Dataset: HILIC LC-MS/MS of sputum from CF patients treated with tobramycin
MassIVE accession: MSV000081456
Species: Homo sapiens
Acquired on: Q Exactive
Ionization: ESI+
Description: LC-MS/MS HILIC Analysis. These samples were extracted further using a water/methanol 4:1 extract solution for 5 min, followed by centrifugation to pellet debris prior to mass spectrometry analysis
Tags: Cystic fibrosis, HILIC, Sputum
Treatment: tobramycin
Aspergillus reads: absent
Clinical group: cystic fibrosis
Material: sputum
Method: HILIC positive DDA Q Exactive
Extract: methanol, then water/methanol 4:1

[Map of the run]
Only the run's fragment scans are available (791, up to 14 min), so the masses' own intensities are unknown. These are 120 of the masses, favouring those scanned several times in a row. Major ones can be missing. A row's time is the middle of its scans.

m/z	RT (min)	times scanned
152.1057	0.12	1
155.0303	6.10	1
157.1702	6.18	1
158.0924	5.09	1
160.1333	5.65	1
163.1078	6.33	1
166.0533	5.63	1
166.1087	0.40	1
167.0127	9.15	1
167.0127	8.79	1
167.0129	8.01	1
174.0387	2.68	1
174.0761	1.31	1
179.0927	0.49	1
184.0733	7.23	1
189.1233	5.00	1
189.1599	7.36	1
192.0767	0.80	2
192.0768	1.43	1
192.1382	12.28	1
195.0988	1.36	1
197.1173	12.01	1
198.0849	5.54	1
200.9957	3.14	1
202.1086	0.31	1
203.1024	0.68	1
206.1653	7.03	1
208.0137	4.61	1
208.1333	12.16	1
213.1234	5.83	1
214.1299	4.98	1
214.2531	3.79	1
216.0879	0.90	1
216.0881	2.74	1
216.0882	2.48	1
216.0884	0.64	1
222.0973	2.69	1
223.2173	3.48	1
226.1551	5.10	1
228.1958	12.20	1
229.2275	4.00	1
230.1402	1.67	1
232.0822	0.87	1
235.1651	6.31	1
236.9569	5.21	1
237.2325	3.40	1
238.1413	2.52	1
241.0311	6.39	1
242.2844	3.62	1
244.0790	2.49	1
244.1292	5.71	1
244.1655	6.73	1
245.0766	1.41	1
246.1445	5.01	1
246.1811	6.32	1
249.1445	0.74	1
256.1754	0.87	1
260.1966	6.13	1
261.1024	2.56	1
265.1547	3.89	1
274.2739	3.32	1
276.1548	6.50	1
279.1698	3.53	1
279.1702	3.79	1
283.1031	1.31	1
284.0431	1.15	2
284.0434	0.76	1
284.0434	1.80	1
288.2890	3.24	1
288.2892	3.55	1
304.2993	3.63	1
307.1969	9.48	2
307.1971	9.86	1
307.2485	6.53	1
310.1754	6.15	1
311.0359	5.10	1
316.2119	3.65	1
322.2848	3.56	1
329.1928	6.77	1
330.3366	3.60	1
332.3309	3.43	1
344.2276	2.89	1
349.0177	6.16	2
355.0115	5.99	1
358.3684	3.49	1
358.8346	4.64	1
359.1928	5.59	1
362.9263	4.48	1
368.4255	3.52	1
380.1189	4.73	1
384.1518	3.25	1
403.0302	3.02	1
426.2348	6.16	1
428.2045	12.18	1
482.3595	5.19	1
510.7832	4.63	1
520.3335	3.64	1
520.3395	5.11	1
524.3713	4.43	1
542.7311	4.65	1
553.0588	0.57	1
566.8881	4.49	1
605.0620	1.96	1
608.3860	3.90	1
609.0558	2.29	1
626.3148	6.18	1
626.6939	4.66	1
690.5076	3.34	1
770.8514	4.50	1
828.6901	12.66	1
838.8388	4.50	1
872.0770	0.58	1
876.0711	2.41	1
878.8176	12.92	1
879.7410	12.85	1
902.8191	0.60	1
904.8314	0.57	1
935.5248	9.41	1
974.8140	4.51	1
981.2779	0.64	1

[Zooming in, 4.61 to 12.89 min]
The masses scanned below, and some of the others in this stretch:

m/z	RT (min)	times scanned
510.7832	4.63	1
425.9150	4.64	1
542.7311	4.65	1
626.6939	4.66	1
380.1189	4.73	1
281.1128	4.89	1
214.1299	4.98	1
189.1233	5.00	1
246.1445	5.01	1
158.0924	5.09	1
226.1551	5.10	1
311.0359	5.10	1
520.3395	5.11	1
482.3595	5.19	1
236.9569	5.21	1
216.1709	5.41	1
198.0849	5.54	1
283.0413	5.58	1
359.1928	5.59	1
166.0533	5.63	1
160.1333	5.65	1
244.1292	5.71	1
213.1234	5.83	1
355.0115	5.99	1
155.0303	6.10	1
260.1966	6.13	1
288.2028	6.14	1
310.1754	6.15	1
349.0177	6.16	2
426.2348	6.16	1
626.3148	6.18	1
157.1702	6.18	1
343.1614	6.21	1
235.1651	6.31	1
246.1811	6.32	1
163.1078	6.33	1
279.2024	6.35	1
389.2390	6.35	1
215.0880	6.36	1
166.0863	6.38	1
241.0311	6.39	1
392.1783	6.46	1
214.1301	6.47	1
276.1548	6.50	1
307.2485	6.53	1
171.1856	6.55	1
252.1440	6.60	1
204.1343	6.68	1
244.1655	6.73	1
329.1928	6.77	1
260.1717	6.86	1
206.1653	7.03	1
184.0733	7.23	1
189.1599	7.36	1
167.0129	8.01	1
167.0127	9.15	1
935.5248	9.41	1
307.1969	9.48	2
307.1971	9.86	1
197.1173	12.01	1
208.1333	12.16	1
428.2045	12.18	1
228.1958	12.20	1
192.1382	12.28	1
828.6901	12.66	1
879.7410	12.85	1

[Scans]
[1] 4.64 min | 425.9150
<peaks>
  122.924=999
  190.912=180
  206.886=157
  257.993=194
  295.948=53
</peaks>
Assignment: Reads as inorganic or metal-containing ion.

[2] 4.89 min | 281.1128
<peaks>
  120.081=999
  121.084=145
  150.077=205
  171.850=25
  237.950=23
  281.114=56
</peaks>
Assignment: Ion formula probably C13H17N2O5+. Class: Carboxylic acids and derivatives.
Assigned peaks:
  281.114 C13H17N2O5+ (precursor)
  120.081 C8H10N+
Chance of each structure for C13H16N2O5 [M+H]+:
  H-phe-asp-oh, NC(Cc1ccccc1)C(=O)NC(CC(=O)O)C(=O)O 47%
  something else 53%

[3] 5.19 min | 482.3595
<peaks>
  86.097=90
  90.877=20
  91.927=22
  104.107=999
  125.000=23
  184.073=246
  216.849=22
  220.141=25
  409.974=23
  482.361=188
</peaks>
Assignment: Probably LPC O-16:0, C24H52NO6P, as [M+H]+.
Assigned peaks:
  482.361 C24H53NO6P+ (precursor)
  184.073 C5H15NO4P+
  104.107 C5H14NO+
  86.097 C5H12N+

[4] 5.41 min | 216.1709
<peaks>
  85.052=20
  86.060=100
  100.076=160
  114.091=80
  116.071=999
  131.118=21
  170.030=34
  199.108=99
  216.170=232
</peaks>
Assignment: Likely formula C10H21N3O2 ([M+H]+, ion C10H22N3O2+).
Assigned peaks:
  216.170 C10H22N3O2+ (precursor)
  116.071 C5H10NO2+
  114.091 C6H12NO+
  100.076 C5H10NO+
  86.060 C4H8NO+
Chance of each structure for C10H21N3O2 [M+H]+:
  CC(=O)NCCCCNCCCNC=O (in silico) 14%
  N-[3-(3-acetamidopropylamino)propyl]acetamide, CC(=O)NCCCNCCCNC(C)=O 5%
  something else 81%

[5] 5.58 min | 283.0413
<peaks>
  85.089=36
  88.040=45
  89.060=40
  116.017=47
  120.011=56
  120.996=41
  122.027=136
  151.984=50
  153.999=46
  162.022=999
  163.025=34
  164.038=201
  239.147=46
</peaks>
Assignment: Likely n-monoacetylcystine, CC(=O)NC(CSSCC(N)C(=O)O)C(=O)O (C8H14N2O5S2, [M+H]+).
Assigned peaks:
  164.038 C5H10NO3S+
  162.022 C5H8NO3S+
  153.999 C3H8NO2S2+
  151.984 C3H6NO2S2+
  122.027 C3H8NO2S+
  120.996 C3H5O3S+
  120.011 C3H6NO2S+
  116.017 C4H6NOS+
  88.040 C3H6NO2+
Chance of each structure for C8H14N2O5S2 [M+H]+:
  n-monoacetylcystine, CC(=O)NC(CSSCC(N)C(=O)O)C(=O)O 73%
  something else 27%

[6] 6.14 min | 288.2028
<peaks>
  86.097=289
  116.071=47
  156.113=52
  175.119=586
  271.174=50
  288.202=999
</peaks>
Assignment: Likely isoleucylarginine, CCC(C)C(N)C(=O)NC(CCCN=C(N)N)C(=O)O or a close isomer (C12H25N5O3, [M+H]+).
Assigned peaks:
  288.202 C12H26N5O3+ (precursor)
  175.119 C6H15N4O2+
  156.113 C7H14N3O+
  116.071 C5H10NO2+
  86.097 C5H12N+
Chance of each structure for C12H25N5O3 [M+H]+:
  isoleucylarginine, CCC(C)C(N)C(=O)NC(CCCN=C(N)N)C(=O)O 43%
  LR dipeptide, CC(C)CC(N)C(=O)NC(CCCN=C(N)N)C(=O)O 12%
  CNC(C(=O)NC(CCCN=C(N)N)C(=O)O)C(C)C 3%
  something else 42%

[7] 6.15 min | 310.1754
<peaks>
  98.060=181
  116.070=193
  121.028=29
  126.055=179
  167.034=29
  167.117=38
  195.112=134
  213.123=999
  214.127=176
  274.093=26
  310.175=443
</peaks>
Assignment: Likely Pro-Pro-Pro, O=C(O)C1CCCN1C(=O)C1CCCN1C(=O)C1CCCN1 or a close isomer (C15H23N3O4, [M+H]+).
Assigned peaks:
  310.175 C15H24N3O4+ (precursor)
  213.123 C10H17N2O3+
  195.112 C10H15N2O2+
  126.055 C6H8NO2+
  116.070 C5H10NO2+
  98.060 C5H8NO+

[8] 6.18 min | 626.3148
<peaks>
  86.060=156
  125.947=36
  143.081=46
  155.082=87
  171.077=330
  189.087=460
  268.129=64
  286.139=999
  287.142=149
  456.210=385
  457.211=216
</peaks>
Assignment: Ion formula probably C27H44N7O10+.
Assigned peaks:
  456.210 C19H30N5O8+
  286.139 C12H20N3O5+
  268.129 C12H18N3O4+
  189.087 C7H13N2O4+
  171.077 C7H11N2O3+
  155.082 C7H11N2O2+
  143.081 C6H11N2O2+
  86.060 C4H8NO+

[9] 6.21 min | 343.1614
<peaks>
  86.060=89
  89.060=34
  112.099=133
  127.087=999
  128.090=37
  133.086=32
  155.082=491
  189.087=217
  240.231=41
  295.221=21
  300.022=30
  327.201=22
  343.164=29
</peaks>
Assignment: Likely formula C14H22N4O6 ([M+H]+, ion C14H23N4O6+).
Assigned peaks:
  343.164 C14H23N4O6+ (precursor)
  189.087 C7H13N2O4+
  155.082 C7H11N2O2+
  127.087 C6H11N2O+
  86.060 C4H8NO+
Chance of each structure for C14H22N4O6 [M+H]+:
  NCC(=O)N1CCCC1C(=O)N1CC(O)CC1C(=O)NCC(=O)O (in silico) 16%
  NCC(=O)N1CCCC1C(=O)N1CCC(O)C1C(=O)NCC(=O)O (in silico) 4%
  something else 80%

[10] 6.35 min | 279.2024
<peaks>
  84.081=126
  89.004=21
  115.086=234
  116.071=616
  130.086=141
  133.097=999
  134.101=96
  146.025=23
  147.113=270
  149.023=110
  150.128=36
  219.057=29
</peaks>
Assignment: Tentative formulas, best first: C11H27N4O4+, score 0.69. If right, neutral C11H26N4O4, [M+H]+. Assuming C11H27N4O4+: assigned product ions: 149.023 C8H5O3+, 147.113 C6H15N2O2+, 133.097 C5H13N2O2+, 130.086 C6H12NO2+, 116.071 C5H10NO2+, 115.086 C5H11N2O+, 84.081 C5H10N+. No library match.

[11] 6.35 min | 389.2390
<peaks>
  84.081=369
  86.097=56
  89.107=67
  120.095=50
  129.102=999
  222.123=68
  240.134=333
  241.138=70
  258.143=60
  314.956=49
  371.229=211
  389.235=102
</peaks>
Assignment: Tentatively Glu-Lys-Leu, CC(C)CC(NC(=O)C(CCCCN)NC(=O)C(N)CCC(=O)O)C(=O)O or a related isomer (C17H32N4O6, [M+H]+). Class: Polypeptides.
Assigned peaks:
  389.235 C17H33N4O6+ (precursor)
  371.229 C17H31N4O5+
  240.134 C11H18N3O3+
  129.102 C6H13N2O+
  89.107 C4H13N2+
  86.097 C5H12N+
  84.081 C5H10N+
Chance of each structure for C17H32N4O6 [M+H]+:
  Glu-Lys-Leu, CC(C)CC(NC(=O)C(CCCCN)NC(=O)C(N)CCC(=O)O)C(=O)O 15%
  Glu-Lys-Ile, CCC(C)C(NC(=O)C(CCCCN)NC(=O)C(N)CCC(=O)O)C(=O)O 5%
  something else 80%

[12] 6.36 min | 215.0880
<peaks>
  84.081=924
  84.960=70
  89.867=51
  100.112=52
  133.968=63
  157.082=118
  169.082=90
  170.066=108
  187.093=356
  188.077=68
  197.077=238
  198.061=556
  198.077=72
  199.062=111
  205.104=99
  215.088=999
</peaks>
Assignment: Losses from the precursor: NH3 to 198.061, H2O to 197.077, CO to 187.093, CH3NO to 170.066. Formula: undetermined. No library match.

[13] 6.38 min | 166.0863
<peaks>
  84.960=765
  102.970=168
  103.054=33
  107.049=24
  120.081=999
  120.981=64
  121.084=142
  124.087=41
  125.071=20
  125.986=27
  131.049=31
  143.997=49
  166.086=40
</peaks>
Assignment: The ion is C9H12NO2+. This scan alone may not settle the call. Some main peaks are unassigned, so the spectrum may be mixed.

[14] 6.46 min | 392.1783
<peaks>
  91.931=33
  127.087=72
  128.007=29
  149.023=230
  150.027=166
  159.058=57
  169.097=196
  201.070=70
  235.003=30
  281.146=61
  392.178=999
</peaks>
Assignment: Small ions: 169.097 C8H13N2O2+, 127.087 C6H11N2O+. Formula: undetermined. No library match.

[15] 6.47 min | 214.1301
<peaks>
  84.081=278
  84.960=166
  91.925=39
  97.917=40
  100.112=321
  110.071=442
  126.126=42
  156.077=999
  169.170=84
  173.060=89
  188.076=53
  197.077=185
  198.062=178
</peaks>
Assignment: Ion formula probably C8H16N5O2+. This ion alone may not settle the call.
Assigned peaks:
  156.077 C6H10N3O2+
  110.071 C5H8N3+
  100.112 C6H14N+
  84.081 C5H10N+

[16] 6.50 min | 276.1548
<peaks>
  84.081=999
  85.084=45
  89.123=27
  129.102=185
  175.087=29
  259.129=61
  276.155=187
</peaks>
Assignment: Tentatively lysylglutamic acid, NCCCCC(N)C(=O)NC(CCC(=O)O)C(=O)O or a related isomer (C11H21N3O5, [M+H]+).
Assigned peaks:
  276.155 C11H22N3O5+ (precursor)
  259.129 C11H19N2O5+
  129.102 C6H13N2O+
  84.081 C5H10N+

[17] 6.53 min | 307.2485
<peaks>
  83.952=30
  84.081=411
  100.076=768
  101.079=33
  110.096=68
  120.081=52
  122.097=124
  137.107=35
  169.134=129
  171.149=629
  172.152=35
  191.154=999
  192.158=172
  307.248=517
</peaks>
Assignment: Small ions: 171.149 C9H19N2O+, 169.134 C9H17N2O+, 122.097 C8H12N+, 120.081 C8H10N+, 110.096 C7H12N+, 100.076 C5H10NO+, 84.081 C5H10N+. Possible markers: 84.081 (lysine or pipecolate immonium). Tentative formulas, best first: C17H31N4O+, score 0.30. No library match.

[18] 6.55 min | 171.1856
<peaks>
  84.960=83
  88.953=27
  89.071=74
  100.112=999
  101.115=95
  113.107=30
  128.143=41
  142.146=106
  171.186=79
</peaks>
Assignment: Likely formula C10H22N2 ([M+H]+, ion C10H23N2+).
Assigned peaks:
  171.186 C10H23N2+ (precursor)
  128.143 C8H18N+
  100.112 C6H14N+

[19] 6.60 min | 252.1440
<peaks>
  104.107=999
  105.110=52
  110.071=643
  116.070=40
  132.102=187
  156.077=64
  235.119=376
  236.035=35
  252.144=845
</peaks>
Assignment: Likely formula C10H22NO6 ([M]+, ion C10H22NO6+). This scan alone may not settle the call.
Assigned peaks:
  252.144 C10H22NO6+ (precursor)
  132.102 C6H14NO2+
  116.070 C5H10NO2+
  104.107 C5H14NO+
Chance of each structure for C10H22NO6 [M]+:
  C[N+](C)(C)CCOC(=O)C(O)C(O)C(O)CO (in silico) 14%
  something else 86%

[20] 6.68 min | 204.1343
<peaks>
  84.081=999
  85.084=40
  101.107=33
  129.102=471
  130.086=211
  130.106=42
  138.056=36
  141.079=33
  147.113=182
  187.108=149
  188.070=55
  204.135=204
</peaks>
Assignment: Tentatively GK dipeptide, NCCCCC(NC(=O)CN)C(=O)O or a related isomer (C8H17N3O3, [M+H]+).
Assigned peaks:
  204.135 C8H18N3O3+ (precursor)
  187.108 C8H15N2O3+
  147.113 C6H15N2O2+
  130.086 C6H12NO2+
  129.102 C6H13N2O+
  84.081 C5H10N+

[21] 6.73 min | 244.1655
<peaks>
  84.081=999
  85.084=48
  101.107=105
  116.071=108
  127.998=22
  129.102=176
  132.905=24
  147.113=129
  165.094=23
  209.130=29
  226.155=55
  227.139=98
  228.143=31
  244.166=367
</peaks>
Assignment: Tentatively Lysylproline, NCCCCC(N)C(=O)N1CCCC1C(=O)O or a related isomer (C11H21N3O3, [M+H]+).
Assigned peaks:
  244.166 C11H22N3O3+ (precursor)
  227.139 C11H19N2O3+
  226.155 C11H20N3O2+
  147.113 C6H15N2O2+
  129.102 C6H13N2O+
  116.071 C5H10NO2+
  101.107 C5H13N2+
  84.081 C5H10N+

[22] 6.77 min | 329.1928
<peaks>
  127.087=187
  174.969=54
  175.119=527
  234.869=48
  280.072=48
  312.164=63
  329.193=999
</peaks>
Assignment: Ion formula probably C13H25N6O4+.
Assigned peaks:
  329.193 C13H25N6O4+ (precursor)
  175.119 C6H15N4O2+
  127.087 C6H11N2O+
Chance of each structure for C13H24N6O4 [M+H]+:
  H-Gly-Pro-Arg-OH, NCC(=O)N1CCCC1C(=O)NC(CCCN=C(N)N)C(=O)O 39%
  prolylglycylarginine, NC(N)=NCCCC(NC(=O)CNC(=O)C1CCCN1)C(=O)O 8%
  CC=C(N)C(=O)NC(C)C(=O)NC(CCCNC(=N)N)C(=O)O (in silico) 3%
  something else 50%

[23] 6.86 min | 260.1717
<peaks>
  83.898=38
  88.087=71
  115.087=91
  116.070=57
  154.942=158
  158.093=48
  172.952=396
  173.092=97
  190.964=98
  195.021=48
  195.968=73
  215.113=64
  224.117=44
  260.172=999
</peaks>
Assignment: Losses from the precursor: C2H7N to 215.113. Small ions: 173.092 C7H13N2O3+, 158.093 C6H12N3O2+, 115.087 C5H11N2O+, 88.087 C3H10N3+. Formula: undetermined. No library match.

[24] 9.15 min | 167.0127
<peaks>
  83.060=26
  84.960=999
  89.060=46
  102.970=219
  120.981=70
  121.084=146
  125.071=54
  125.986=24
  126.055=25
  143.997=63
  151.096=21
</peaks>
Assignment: Reads as inorganic or metal-containing ion.

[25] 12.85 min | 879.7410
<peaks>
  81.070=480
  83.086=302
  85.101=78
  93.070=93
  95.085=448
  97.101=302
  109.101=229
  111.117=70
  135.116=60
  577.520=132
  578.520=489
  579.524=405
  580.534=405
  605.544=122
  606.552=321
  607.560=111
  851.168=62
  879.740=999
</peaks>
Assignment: Ion formula probably C55H100NaO6+.
Assigned peaks:
  879.740 C55H100NaO6+ (precursor)
  577.520 C37H69O4+
  135.116 C10H15+
  111.117 C8H15+
  109.101 C8H13+
  97.101 C7H13+
  95.085 C7H11+
  93.070 C7H9+
  85.101 C6H13+
  83.086 C6H11+
  81.070 C6H9+

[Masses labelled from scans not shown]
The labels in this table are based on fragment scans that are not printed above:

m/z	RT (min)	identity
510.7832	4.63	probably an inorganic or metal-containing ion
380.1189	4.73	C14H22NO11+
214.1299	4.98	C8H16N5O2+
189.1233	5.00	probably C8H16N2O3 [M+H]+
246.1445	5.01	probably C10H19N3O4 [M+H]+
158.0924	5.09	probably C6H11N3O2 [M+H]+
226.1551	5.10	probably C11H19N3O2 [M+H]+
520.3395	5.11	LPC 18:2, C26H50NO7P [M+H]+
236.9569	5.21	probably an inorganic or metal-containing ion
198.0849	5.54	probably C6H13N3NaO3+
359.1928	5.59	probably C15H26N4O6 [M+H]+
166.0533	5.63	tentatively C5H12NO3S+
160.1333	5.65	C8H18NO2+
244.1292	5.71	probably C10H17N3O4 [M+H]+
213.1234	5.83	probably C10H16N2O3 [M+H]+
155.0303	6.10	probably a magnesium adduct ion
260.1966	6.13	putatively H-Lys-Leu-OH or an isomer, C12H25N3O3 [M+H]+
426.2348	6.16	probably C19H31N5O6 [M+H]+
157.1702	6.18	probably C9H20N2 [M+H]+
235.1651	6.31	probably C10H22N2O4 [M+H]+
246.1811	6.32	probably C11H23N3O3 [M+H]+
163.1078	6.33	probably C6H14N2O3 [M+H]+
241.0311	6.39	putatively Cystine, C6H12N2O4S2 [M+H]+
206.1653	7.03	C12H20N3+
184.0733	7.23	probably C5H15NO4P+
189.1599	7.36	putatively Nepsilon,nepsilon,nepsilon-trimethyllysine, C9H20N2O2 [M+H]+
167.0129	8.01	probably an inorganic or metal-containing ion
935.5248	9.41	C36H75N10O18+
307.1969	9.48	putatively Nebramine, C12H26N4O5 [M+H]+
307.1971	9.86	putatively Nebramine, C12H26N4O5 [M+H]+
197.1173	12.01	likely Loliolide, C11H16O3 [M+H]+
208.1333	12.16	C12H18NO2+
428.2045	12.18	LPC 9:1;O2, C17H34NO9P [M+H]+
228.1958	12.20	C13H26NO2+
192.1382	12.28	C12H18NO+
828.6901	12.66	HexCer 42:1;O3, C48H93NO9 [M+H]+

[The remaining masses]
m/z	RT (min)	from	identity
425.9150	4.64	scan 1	probably an inorganic or metal-containing ion
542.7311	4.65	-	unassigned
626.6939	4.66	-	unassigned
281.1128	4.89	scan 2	tentatively C13H17N2O5+
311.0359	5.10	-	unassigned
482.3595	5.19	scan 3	likely LPC O-16:0, C24H52NO6P [M+H]+
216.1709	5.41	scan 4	probably C10H21N3O2 [M+H]+
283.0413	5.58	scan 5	likely n-monoacetylcystine, C8H14N2O5S2 [M+H]+
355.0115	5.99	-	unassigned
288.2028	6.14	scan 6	likely isoleucylarginine or an isomer, C12H25N5O3 [M+H]+
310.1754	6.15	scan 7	likely Pro-Pro-Pro or an isomer, C15H23N3O4 [M+H]+
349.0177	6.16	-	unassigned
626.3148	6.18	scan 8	tentatively C27H44N7O10+
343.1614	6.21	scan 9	probably C14H22N4O6 [M+H]+
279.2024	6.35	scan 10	unassigned
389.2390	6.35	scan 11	tentatively Glu-Lys-Leu or an isomer, C17H32N4O6 [M+H]+
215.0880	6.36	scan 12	unassigned
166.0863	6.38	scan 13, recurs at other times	probably C9H12NO2+ (the spectrum may be mixed) (perhaps background, or a peak's tail)
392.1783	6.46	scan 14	unassigned
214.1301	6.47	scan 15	tentatively C8H16N5O2+
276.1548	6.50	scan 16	tentatively lysylglutamic acid or an isomer, C11H21N3O5 [M+H]+
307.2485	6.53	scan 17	unassigned
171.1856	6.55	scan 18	probably C10H22N2 [M+H]+
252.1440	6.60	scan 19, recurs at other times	probably C10H22NO6 [M]+ (perhaps background, or a peak's tail)
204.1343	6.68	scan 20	tentatively GK dipeptide or an isomer, C8H17N3O3 [M+H]+
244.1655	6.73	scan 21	tentatively Lysylproline or an isomer, C11H21N3O3 [M+H]+
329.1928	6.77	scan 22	tentatively C13H25N6O4+
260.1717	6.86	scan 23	unassigned
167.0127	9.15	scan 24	probably an inorganic or metal-containing ion
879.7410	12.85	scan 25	tentatively C55H100NaO6+